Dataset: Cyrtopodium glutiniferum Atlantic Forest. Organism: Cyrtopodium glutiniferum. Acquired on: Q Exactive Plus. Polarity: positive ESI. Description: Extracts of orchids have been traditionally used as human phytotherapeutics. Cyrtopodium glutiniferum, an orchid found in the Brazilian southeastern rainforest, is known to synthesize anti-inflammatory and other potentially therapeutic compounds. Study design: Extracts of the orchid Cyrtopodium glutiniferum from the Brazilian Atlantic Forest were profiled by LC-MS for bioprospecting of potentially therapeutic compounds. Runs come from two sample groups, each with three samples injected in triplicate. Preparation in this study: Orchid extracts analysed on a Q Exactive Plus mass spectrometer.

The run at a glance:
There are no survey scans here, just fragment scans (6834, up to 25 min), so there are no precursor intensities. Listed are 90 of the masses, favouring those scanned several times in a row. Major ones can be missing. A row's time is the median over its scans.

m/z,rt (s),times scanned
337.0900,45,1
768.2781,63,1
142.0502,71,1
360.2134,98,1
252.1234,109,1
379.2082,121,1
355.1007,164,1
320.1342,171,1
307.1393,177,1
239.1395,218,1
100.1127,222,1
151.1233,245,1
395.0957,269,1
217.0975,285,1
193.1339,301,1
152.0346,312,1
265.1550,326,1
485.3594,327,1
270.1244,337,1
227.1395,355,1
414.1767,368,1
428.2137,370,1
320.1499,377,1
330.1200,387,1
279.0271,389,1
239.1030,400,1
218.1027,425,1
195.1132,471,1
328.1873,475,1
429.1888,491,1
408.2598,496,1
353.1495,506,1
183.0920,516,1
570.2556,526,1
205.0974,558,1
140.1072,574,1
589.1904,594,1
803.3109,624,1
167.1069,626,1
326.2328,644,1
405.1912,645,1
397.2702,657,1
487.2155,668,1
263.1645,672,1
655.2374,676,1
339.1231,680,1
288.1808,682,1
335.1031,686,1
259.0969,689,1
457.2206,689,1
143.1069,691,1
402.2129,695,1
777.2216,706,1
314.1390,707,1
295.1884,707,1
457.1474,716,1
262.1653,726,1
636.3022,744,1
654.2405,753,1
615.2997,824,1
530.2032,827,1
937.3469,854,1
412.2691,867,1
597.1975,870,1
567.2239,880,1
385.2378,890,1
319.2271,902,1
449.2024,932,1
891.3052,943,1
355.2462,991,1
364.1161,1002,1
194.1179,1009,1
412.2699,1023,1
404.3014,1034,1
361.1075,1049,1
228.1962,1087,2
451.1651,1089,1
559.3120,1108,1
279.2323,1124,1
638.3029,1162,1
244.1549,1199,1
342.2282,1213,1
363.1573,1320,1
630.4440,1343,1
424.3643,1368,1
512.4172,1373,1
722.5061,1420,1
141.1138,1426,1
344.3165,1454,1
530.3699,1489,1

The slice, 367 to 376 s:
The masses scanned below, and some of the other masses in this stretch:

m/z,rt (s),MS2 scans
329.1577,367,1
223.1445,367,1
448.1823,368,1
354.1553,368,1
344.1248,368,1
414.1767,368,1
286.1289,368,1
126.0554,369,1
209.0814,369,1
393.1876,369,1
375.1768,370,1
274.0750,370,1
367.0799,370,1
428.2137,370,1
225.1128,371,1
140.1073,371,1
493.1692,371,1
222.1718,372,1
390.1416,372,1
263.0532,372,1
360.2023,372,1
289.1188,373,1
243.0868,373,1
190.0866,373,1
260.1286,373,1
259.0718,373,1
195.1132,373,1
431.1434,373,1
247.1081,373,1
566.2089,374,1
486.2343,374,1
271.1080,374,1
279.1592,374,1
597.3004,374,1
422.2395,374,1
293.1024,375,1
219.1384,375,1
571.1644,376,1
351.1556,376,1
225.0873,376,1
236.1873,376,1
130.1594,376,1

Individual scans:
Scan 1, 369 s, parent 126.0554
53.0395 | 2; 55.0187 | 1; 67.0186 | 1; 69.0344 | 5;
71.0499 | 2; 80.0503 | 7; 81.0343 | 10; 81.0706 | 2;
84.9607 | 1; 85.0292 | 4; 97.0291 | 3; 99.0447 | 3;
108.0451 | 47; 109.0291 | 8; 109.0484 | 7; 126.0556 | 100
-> Ion formula C6H8NO2+; adduct and structure open.
Peak formulas, by exact mass:
53.0395 = C4H5+ (C2H3NO2 lost)
69.0344 = C4H5O+ (C2H3NO lost)
80.0503 = C5H6N+ (CH2O2 lost)
81.0343 = C5H5O+ (CH3NO lost)
85.0292 = C4H5O2+ (C2H3N lost)
97.0291 = C5H5O2+ (CH3N lost)
99.0447 = C5H7O2+ (HCN lost)
108.0451 = C6H6NO+ (H2O lost)
109.0291 = C6H5O2+ (NH3 lost)
126.0556 = C6H8NO2+ precursor

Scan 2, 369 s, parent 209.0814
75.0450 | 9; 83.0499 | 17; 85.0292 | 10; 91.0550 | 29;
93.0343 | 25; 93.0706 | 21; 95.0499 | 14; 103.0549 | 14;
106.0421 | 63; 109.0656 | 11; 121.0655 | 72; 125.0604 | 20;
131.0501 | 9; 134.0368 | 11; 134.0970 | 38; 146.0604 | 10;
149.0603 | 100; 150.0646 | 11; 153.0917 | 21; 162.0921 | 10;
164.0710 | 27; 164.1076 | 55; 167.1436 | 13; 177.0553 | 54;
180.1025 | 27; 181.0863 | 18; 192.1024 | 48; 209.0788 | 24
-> Ion formula C11H13O4+; adduct and structure open. May be an in-source fragment.
Peak formulas, by exact mass:
75.0450 = C3H7O2+ (C8H6O2 lost)
83.0499 = C5H7O+ (C6H6O3 lost)
85.0292 = C4H5O2+ (C7H8O2 lost)
91.0550 = C7H7+ (C4H6O4 lost)
93.0343 = C6H5O+ (C5H8O3 lost)
93.0706 = C7H9+ (C4H4O4 lost)
95.0499 = C6H7O+ (C5H6O3 lost)
103.0549 = C8H7+ (C3H6O4 lost)
106.0421 = C7H6O+•
109.0656 = C7H9O+ (C4H4O3 lost)
121.0655 = C8H9O+ (C3H4O3 lost)
125.0604 = C7H9O2+ (C4H4O2 lost)
131.0501 = C9H7O+ (C2H6O3 lost)
134.0368 = C8H6O2+•
149.0603 = C9H9O2+ (C2H4O2 lost)
153.0917 = C9H13O2+ (C2O2 lost)
177.0553 = C10H9O3+ (CH4O lost)
181.0863 = C10H13O3+ (CO lost)

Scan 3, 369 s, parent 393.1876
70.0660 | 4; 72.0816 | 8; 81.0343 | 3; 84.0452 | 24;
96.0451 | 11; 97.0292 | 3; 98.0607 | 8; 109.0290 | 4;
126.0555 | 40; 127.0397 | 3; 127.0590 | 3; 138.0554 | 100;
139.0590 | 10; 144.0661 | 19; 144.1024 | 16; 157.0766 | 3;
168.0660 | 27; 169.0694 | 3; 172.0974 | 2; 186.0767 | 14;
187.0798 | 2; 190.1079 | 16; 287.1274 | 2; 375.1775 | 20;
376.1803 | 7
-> Likely formula C16H28N2O9 ([M+H]+, ion C16H29N2O9+).
Possible structures for C16H28N2O9 [M+H]+ (probability):
0.10 CC(=O)NC1C(O)OC(CO)C(O)C1OC(C)C(=O)NC(C(=O)O)C(C)C (in silico)
0.03 CC(=O)NC(C=O)C(OC(C)C(=O)NC(C(=O)O)C(C)C)C(O)C(O)CO (in silico)
0.87 something else
Peak formulas, by exact mass:
72.0816 = C4H10N+
84.0452 = C4H6NO+
96.0451 = C5H6NO+
98.0607 = C5H8NO+
126.0555 = C6H8NO2+
138.0554 = C7H8NO2+
144.0661 = C6H10NO3+
144.1024 = C7H14NO2+
168.0660 = C8H10NO3+
186.0767 = C8H12NO4+
190.1079 = C8H16NO4+
375.1775 = C16H27N2O8+ (H2O lost)

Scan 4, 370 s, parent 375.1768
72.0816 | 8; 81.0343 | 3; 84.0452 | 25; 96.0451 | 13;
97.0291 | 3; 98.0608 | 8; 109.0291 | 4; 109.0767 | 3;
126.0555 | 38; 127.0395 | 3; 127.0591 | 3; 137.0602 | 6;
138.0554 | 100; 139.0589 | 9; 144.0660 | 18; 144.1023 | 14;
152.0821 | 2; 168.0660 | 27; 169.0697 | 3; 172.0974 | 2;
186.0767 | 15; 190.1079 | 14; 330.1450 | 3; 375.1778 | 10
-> Appears at about the same time as scan 3, and the two masses fit one molecule, C16H28N2O9, as [M+H]+ there and [M+H-H2O]+ here. So this ion is probably C16H27N2O8+.
Peak formulas, by exact mass:
72.0816 = C4H10N+
84.0452 = C4H6NO+
96.0451 = C5H6NO+
98.0608 = C5H8NO+
126.0555 = C6H8NO2+
137.0602 = C8H9O2+
138.0554 = C7H8NO2+
144.0660 = C6H10NO3+
144.1023 = C7H14NO2+
168.0660 = C8H10NO3+
186.0767 = C8H12NO4+ (C8H15NO4 lost)
190.1079 = C8H16NO4+ (C8H11NO4 lost)
375.1778 = C16H27N2O8+ precursor

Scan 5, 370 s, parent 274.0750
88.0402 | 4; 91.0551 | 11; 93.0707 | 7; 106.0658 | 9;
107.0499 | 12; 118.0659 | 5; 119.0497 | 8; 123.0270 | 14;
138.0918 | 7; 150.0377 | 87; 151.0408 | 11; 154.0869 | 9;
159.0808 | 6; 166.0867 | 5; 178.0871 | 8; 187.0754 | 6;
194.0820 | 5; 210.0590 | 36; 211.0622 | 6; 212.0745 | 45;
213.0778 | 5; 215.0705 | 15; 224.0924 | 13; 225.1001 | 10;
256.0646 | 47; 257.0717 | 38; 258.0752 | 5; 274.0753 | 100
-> C11H16NO5S+ fits the precursor's mass; [M+H]+ of C11H15NO5S. Structure not assigned.
Peak formulas, by exact mass:
88.0402 = C3H6NO2+ (C8H10O3S lost)
91.0551 = C7H7+ (C4H9NO5S lost)
93.0707 = C7H9+ (C4H7NO5S lost)
106.0658 = C7H8N+ (C4H8O5S lost)
107.0499 = C7H7O+ (C4H9NO4S lost)
118.0659 = C8H8N+ (C3H8O5S lost)
119.0497 = C8H7O+ (C3H9NO4S lost)
123.0270 = C7H7S+ (C4H9NO5 lost)
138.0918 = C8H12NO+ (C3H4O4S lost)
150.0377 = C8H8NS+ (C3H8O5 lost)
154.0869 = C8H12NO2+ (C3H4O3S lost)
166.0867 = C9H12NO2+ (C2H4O3S lost)
178.0871 = C10H12NO2+ (CH4O3S lost)
194.0820 = C10H12NO3+ (CH4O2S lost)
210.0590 = C10H12NO2S+ (CH2O2 + H2O lost)
212.0745 = C10H14NO2S+ (CH2O3 lost)
224.0924 = C11H14NO4+ (H2OS lost)
225.1001 = C11H15NO4+•
256.0646 = C11H14NO4S+ (H2O lost)
274.0753 = C11H16NO5S+ precursor

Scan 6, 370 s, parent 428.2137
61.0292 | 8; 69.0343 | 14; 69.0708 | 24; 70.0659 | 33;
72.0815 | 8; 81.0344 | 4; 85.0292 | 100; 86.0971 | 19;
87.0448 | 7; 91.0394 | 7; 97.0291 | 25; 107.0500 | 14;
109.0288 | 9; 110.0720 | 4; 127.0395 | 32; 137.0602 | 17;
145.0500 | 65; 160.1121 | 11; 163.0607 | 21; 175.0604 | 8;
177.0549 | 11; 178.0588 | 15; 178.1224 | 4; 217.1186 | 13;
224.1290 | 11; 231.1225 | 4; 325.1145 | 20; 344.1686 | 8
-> Ion formula C17H34NO11+; adduct and structure open.
Peak formulas, by exact mass:
61.0292 = C2H5O2+
69.0343 = C4H5O+
69.0708 = C5H9+
81.0344 = C5H5O+
85.0292 = C4H5O2+
87.0448 = C4H7O2+
91.0394 = C3H7O3+
97.0291 = C5H5O2+
107.0500 = C7H7O+
109.0288 = C6H5O2+
127.0395 = C6H7O3+
137.0602 = C8H9O2+
145.0500 = C6H9O4+
160.1121 = C11H14N+
163.0607 = C6H11O5+
175.0604 = C7H11O5+
177.0549 = C10H9O3+
224.1290 = C12H18NO3+
325.1145 = C12H21O10+ (C5H13NO lost)

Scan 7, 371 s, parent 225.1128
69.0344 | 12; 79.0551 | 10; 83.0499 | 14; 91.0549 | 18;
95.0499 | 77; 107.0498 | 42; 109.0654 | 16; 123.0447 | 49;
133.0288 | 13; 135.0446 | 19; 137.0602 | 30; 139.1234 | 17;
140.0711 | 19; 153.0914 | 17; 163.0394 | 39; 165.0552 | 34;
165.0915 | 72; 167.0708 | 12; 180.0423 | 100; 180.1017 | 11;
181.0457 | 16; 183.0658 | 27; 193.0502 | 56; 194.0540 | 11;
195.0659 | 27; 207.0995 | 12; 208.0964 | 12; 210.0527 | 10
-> Ion formula C12H17O4+; adduct and structure open.
Peak formulas, by exact mass:
69.0344 = C4H5O+ (C8H12O3 lost)
79.0551 = C6H7+ (C6H10O4 lost)
83.0499 = C5H7O+ (C7H10O3 lost)
91.0549 = C7H7+ (C5H10O4 lost)
95.0499 = C6H7O+ (C6H10O3 lost)
107.0498 = C7H7O+ (C5H10O3 lost)
109.0654 = C7H9O+ (C5H8O3 lost)
123.0447 = C7H7O2+ (C5H10O2 lost)
135.0446 = C8H7O2+ (C4H10O2 lost)
137.0602 = C8H9O2+ (C4H8O2 lost)
153.0914 = C9H13O2+ (C3H4O2 lost)
163.0394 = C9H7O3+
165.0552 = C9H9O3+ (C3H8O lost)
165.0915 = C10H13O2+ (C2H4O2 lost)
167.0708 = C9H11O3+ (C3H6O lost)
183.0658 = C9H11O4+ (C3H6 lost)
195.0659 = C10H11O4+ (C2H6 lost)

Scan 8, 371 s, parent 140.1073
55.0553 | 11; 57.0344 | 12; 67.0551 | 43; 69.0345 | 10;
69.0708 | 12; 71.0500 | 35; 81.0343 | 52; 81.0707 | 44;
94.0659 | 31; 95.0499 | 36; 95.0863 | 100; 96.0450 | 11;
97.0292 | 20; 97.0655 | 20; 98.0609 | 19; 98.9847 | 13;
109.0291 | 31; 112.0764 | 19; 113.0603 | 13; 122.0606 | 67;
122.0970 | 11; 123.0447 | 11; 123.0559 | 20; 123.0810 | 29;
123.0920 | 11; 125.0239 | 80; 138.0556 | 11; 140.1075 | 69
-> Ion formula C8H14NO+; adduct and structure open.
Peak formulas, by exact mass:
55.0553 = C4H7+ (C4H7NO lost)
57.0344 = C3H5O+ (C5H9N lost)
67.0551 = C5H7+ (C3H7NO lost)
69.0345 = C4H5O+ (C4H9N lost)
69.0708 = C5H9+ (C3H5NO lost)
71.0500 = C4H7O+ (C4H7N lost)
81.0343 = C5H5O+ (C3H9N lost)
81.0707 = C6H9+ (C2H5NO lost)
94.0659 = C6H8N+ (C2H6O lost)
95.0499 = C6H7O+ (C2H7N lost)
95.0863 = C7H11+ (CH3NO lost)
96.0450 = C5H6NO+ (C3H8 lost)
97.0655 = C6H9O+ (C2H5N lost)
98.0609 = C5H8NO+ (C3H6 lost)
112.0764 = C6H10NO+ (C2H4 lost)
122.0970 = C8H12N+ (H2O lost)
123.0810 = C8H11O+ (NH3 lost)
140.1075 = C8H14NO+ precursor

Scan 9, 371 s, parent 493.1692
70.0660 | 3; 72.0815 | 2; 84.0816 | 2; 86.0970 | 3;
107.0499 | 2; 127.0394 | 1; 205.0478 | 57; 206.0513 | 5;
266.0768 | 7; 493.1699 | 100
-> Likely formula C22H30O11 ([M+Na]+, ion C22H30NaO11+).
Possible structures for C22H30O11 [M+Na]+ (probability):
0.18 COc1cc(C(O)C(CO)Oc2c(OC)cc(C(O)C(O)CO)cc2OC)cc(OC)c1O (in silico)
0.82 something else
Peak formulas, by exact mass:
107.0499 = C7H7O+
205.0478 = C9H10NaO4+
266.0768 = C11H15NaO6+•
493.1699 = C22H30NaO11+ precursor

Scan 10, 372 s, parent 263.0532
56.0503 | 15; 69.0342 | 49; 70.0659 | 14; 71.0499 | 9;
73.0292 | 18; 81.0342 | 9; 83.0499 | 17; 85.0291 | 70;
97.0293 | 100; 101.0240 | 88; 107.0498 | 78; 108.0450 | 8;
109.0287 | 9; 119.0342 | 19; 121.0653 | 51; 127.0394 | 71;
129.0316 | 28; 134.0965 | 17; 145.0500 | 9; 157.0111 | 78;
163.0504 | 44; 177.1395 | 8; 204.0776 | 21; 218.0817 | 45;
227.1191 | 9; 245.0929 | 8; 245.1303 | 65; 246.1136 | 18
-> Fragments with one fitting formula: 145.0500 C6H9O4+, 127.0394 C6H7O3+, 121.0653 C8H9O+, 119.0342 C4H7O4+, 109.0287 C6H5O2+, 108.0450 C6H6NO+, 107.0498 C7H7O+, 101.0240 C4H5O3+, 97.0293 C5H5O2+, 85.0291 C4H5O2+, 83.0499 C5H7O+, 81.0342 C5H5O+, 73.0292 C3H5O2+, 71.0499 C4H7O+, 70.0659 C4H8N+, 69.0342 C4H5O+.

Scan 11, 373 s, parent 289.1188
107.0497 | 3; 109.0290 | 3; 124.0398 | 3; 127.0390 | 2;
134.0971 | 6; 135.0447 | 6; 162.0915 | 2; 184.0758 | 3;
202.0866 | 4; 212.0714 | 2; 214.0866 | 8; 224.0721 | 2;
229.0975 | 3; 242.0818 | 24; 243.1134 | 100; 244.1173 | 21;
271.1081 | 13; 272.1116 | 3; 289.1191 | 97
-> Likely formula C15H16N2O4 ([M+H]+, ion C15H17N2O4+).
Possible structures for C15H16N2O4 [M+H]+ (probability):
0.06 C=C1C2=C(C(=O)C(C)=C(OC)C2=O)N2CC3C(N3C)C12O
0.04 O=C1CNC2(O)C3Cc4ccc(O)c5c4C2(CCN3)C1O5
0.90 something else
Peak formulas, by exact mass:
134.0971 = C9H12N+ (C6H5NO4 lost)
135.0447 = C8H7O2+ (C7H10N2O2 lost)
214.0866 = C13H12NO2+ (C2H5NO2 lost)
242.0818 = C14H12NO3+ (CH5NO lost)
243.1134 = C14H15N2O2+ (CH2O2 lost)
271.1081 = C15H15N2O3+ (H2O lost)
289.1191 = C15H17N2O4+ precursor

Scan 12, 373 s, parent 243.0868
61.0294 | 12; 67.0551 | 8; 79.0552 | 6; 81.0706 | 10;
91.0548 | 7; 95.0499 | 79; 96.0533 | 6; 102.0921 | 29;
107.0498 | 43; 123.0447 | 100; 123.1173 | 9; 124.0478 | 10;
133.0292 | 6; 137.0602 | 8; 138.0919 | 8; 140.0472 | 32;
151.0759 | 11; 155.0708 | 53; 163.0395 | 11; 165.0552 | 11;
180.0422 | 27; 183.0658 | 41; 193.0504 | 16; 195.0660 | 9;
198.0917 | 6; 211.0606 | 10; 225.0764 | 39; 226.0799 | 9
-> Ion formula C11H15O6+; adduct and structure open.
Peak formulas, by exact mass:
61.0294 = C2H5O2+ (C9H10O4 lost)
67.0551 = C5H7+ (C6H8O6 lost)
79.0552 = C6H7+ (C5H8O6 lost)
81.0706 = C6H9+ (C5H6O6 lost)
91.0548 = C7H7+ (C4H8O6 lost)
95.0499 = C6H7O+ (C5H8O5 lost)
107.0498 = C7H7O+ (C4H8O5 lost)
123.0447 = C7H7O2+ (C4H8O4 lost)
133.0292 = C8H5O2+
137.0602 = C8H9O2+ (C3H6O4 lost)
140.0472 = C7H8O3+•
151.0759 = C9H11O2+ (C2H4O4 lost)
155.0708 = C8H11O3+ (C3H4O3 lost)
163.0395 = C9H7O3+
165.0552 = C9H9O3+ (C2H6O3 lost)
180.0422 = C9H8O4+•
183.0658 = C9H11O4+ (C2H4O2 lost)
193.0504 = C10H9O4+
195.0660 = C10H11O4+ (CH4O2 lost)
211.0606 = C10H11O5+ (CH4O lost)
225.0764 = C11H13O5+ (H2O lost)

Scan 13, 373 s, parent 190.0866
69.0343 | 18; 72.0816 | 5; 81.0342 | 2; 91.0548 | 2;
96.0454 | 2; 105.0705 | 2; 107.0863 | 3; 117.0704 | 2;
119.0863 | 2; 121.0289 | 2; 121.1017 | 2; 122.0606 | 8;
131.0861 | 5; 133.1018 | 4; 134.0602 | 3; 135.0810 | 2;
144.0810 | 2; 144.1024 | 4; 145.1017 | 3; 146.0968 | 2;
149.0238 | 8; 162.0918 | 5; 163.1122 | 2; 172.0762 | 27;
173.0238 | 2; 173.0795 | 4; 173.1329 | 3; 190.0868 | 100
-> Ion formula C11H12NO2+; adduct and structure open.
Peak formulas, by exact mass:
69.0343 = C4H5O+ (C7H7NO lost)
81.0342 = C5H5O+ (C6H7NO lost)
91.0548 = C7H7+ (C4H5NO2 lost)
96.0454 = C5H6NO+ (C6H6O lost)
105.0705 = C8H9+ (C3H3NO2 lost)
107.0863 = C8H11+ (C3HNO2 lost)
117.0704 = C9H9+ (C2H3NO2 lost)
119.0863 = C9H11+ (C2HNO2 lost)
121.0289 = C7H5O2+ (C4H7N lost)
122.0606 = C7H8NO+ (C4H4O lost)
131.0861 = C10H11+ (CHNO2 lost)
134.0602 = C8H8NO+ (C3H4O lost)
135.0810 = C9H11O+ (C2HNO lost)
144.0810 = C10H10N+ (CH2O2 lost)
146.0968 = C10H12N+ (CO2 lost)
162.0918 = C10H12NO+ (CO lost)
172.0762 = C11H10NO+ (H2O lost)
190.0868 = C11H12NO2+ precursor

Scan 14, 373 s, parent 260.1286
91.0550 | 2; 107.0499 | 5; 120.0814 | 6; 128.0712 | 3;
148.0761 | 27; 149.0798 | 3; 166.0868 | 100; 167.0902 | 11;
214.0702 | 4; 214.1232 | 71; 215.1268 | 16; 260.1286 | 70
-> Likely formula C15H17NO3 ([M+H]+, ion C15H18NO3+).
Peak formulas, by exact mass:
107.0499 = C7H7O+ (C8H11NO2 lost)
120.0814 = C8H10N+ (C7H8O3 lost)
148.0761 = C9H10NO+ (C6H8O2 lost)
166.0868 = C9H12NO2+ (C6H6O lost)
214.1232 = C14H16NO+ (CH2O2 lost)
260.1286 = C15H18NO3+ precursor

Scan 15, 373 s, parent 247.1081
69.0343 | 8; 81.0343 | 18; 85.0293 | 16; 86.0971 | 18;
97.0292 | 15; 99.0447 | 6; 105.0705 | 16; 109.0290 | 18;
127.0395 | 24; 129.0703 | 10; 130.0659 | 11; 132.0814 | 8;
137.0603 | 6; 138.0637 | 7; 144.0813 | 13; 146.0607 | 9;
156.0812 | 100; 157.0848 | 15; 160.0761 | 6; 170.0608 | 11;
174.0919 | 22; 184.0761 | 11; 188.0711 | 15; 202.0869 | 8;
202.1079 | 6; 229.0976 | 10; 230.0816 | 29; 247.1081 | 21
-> Likely formula C13H14N2O3 ([M+H]+, ion C13H15N2O3+).
Possible structures for C13H14N2O3 [M+H]+ (probability):
0.43 O=C(O)C1Cc2c([nH]c3ccccc23)C(CO)N1
0.04 2-amino-5-(1H-indol-3-yl)-4-oxopentanoic acid, NC(CC(=O)Cc1c[nH]c2ccccc12)C(=O)O
0.53 something else
Peak formulas, by exact mass:
69.0343 = C4H5O+ (C9H10N2O2 lost)
81.0343 = C5H5O+ (C8H10N2O2 lost)
85.0293 = C4H5O2+ (C9H10N2O lost)
97.0292 = C5H5O2+ (C8H10N2O lost)
99.0447 = C5H7O2+ (C8H8N2O lost)
105.0705 = C8H9+ (C5H6N2O3 lost)
109.0290 = C6H5O2+ (C7H10N2O lost)
127.0395 = C6H7O3+ (C7H8N2 lost)
129.0703 = C10H9+ (C3H6N2O3 lost)
130.0659 = C9H8N+ (C4H7NO3 lost)
132.0814 = C9H10N+ (C4H5NO3 lost)
137.0603 = C8H9O2+ (C5H6N2O lost)
144.0813 = C10H10N+ (C3H5NO3 lost)
146.0607 = C9H8NO+ (C4H7NO2 lost)
156.0812 = C11H10N+ (C2H5NO3 lost)
160.0761 = C10H10NO+ (C3H5NO2 lost)
170.0608 = C11H8NO+ (C2H7NO2 lost)
174.0919 = C11H12NO+ (C2H3NO2 lost)
184.0761 = C12H10NO+ (CH5NO2 lost)
188.0711 = C11H10NO2+ (C2H5NO lost)
202.0869 = C12H12NO2+ (CH3NO lost)
229.0976 = C13H13N2O2+ (H2O lost)
230.0816 = C13H12NO3+ (NH3 lost)
247.1081 = C13H15N2O3+ precursor

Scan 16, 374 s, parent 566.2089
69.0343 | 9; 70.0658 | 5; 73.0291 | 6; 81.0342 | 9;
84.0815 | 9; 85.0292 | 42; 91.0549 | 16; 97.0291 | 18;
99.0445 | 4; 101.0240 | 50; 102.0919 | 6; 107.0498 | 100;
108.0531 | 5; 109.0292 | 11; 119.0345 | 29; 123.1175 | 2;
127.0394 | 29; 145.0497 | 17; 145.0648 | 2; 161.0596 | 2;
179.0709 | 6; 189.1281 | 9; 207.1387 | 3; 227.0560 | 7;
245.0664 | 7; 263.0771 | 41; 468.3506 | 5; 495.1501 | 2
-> Ion formula C23H36NO15+; adduct and structure open.
Peak formulas, by exact mass:
69.0343 = C4H5O+
73.0291 = C3H5O2+
81.0342 = C5H5O+
85.0292 = C4H5O2+
91.0549 = C7H7+
97.0291 = C5H5O2+
99.0445 = C5H7O2+
101.0240 = C4H5O3+
107.0498 = C7H7O+
109.0292 = C6H5O2+
119.0345 = C4H7O4+
127.0394 = C6H7O3+
145.0497 = C6H9O4+
179.0709 = C10H11O3+
189.1281 = C13H17O+
227.0560 = C10H11O6+
245.0664 = C10H13O7+
263.0771 = C10H15O8+

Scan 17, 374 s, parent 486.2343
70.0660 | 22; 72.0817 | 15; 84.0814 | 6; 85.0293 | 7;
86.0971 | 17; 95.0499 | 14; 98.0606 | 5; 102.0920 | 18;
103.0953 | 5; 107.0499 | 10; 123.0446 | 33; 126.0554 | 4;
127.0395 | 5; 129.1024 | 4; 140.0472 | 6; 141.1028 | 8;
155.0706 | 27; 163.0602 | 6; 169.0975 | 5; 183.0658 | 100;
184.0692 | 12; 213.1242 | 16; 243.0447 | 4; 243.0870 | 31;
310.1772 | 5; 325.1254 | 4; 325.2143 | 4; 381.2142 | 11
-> Ion formula C23H36NO10+; adduct and structure open.
Peak formulas, by exact mass:
85.0293 = C4H5O2+
95.0499 = C6H7O+
107.0499 = C7H7O+
123.0446 = C7H7O2+
127.0395 = C6H7O3+
155.0706 = C8H11O3+
163.0602 = C6H11O5+
183.0658 = C9H11O4+
243.0870 = C11H15O6+
381.2142 = C17H33O9+ (C6H3NO lost)

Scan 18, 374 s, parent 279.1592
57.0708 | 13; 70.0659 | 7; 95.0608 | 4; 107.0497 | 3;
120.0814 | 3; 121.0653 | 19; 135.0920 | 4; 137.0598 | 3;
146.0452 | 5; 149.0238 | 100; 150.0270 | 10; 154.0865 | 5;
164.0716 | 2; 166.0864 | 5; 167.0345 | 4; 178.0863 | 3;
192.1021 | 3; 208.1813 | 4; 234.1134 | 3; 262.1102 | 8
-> Likely formula C16H22O4 ([M+H]+, ion C16H23O4+). Class: Benzene and substituted derivatives.
Possible structures for C16H22O4 [M+H]+ (probability):
0.09 Diisobutyl phthalate, CC(C)COC(=O)c1ccccc1C(=O)OCC(C)C
0.05 Dibutyl phthalate, CCCCOC(=O)c1ccccc1C(=O)OCCCC
0.05 Octyl hydrogen phthalate, CCCCCCCCOC(=O)c1ccccc1C(=O)O
0.03 2-Methyl butyl propyl phthalate, CCCOC(=O)c1ccccc1C(=O)OCC(C)CC
0.78 something else
Peak formulas, by exact mass:
57.0708 = C4H9+
121.0653 = C8H9O+ (C8H14O3 lost)
149.0238 = C8H5O3+ (C8H18O lost)

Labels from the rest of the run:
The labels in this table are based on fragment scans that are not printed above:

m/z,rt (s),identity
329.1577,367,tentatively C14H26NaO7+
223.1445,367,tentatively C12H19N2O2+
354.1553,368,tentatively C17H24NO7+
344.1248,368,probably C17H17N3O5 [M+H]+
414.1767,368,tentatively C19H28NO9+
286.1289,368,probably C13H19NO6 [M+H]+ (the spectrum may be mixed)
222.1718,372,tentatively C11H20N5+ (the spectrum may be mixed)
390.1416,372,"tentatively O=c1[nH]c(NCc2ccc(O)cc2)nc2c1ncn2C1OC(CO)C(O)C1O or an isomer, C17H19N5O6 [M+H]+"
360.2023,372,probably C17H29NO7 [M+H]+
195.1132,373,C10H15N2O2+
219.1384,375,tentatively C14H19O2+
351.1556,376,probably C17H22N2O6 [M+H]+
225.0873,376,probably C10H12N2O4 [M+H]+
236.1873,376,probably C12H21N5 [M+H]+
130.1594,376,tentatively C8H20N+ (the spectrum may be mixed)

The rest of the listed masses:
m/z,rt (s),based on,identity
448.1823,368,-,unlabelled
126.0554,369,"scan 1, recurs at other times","C6H8NO2+ (perhaps background, or a peak's tail)"
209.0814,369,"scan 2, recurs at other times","C11H13O4+ (perhaps background, or a peak's tail)"
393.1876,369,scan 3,probably C16H28N2O9 [M+H]+
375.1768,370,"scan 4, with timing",probably [M+H-H2O]+ of the molecule that gives 393.1876 (C16H28N2O9)
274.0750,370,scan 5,probably C11H15NO5S [M+H]+
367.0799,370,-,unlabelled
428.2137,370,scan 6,C17H34NO11+
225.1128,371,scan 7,C12H17O4+
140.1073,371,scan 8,C8H14NO+
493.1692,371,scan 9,probably C22H30O11 [M+Na]+
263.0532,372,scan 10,unlabelled
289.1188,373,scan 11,probably C15H16N2O4 [M+H]+
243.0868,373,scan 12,C11H15O6+
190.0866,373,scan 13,C11H12NO2+
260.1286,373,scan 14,probably C15H17NO3 [M+H]+
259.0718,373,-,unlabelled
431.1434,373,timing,probably [M+K]+ of the molecule that gives 393.1876 (C16H28N2O9)
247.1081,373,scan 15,probably C13H14N2O3 [M+H]+
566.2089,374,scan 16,C23H36NO15+
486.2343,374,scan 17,C23H36NO10+
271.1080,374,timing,probably [M+H-H2O]+ of the molecule that gives 289.1188 (C15H16N2O4)
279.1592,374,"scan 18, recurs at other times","probably C16H22O4 [M+H]+ (perhaps background, or a peak's tail)"
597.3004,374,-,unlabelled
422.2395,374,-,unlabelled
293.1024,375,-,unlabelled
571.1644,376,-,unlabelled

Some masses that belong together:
- At 369 s, 3 masses probably come from one molecule, C16H28N2O9: 393.1876 [M+H]+, 431.1434 [M+K]+ and 375.1768 [M+H-H2O]+.
- At 373 s, 2 masses probably come from one molecule, C15H16N2O4: 289.1188 [M+H]+ and 271.1080 [M+H-H2O]+.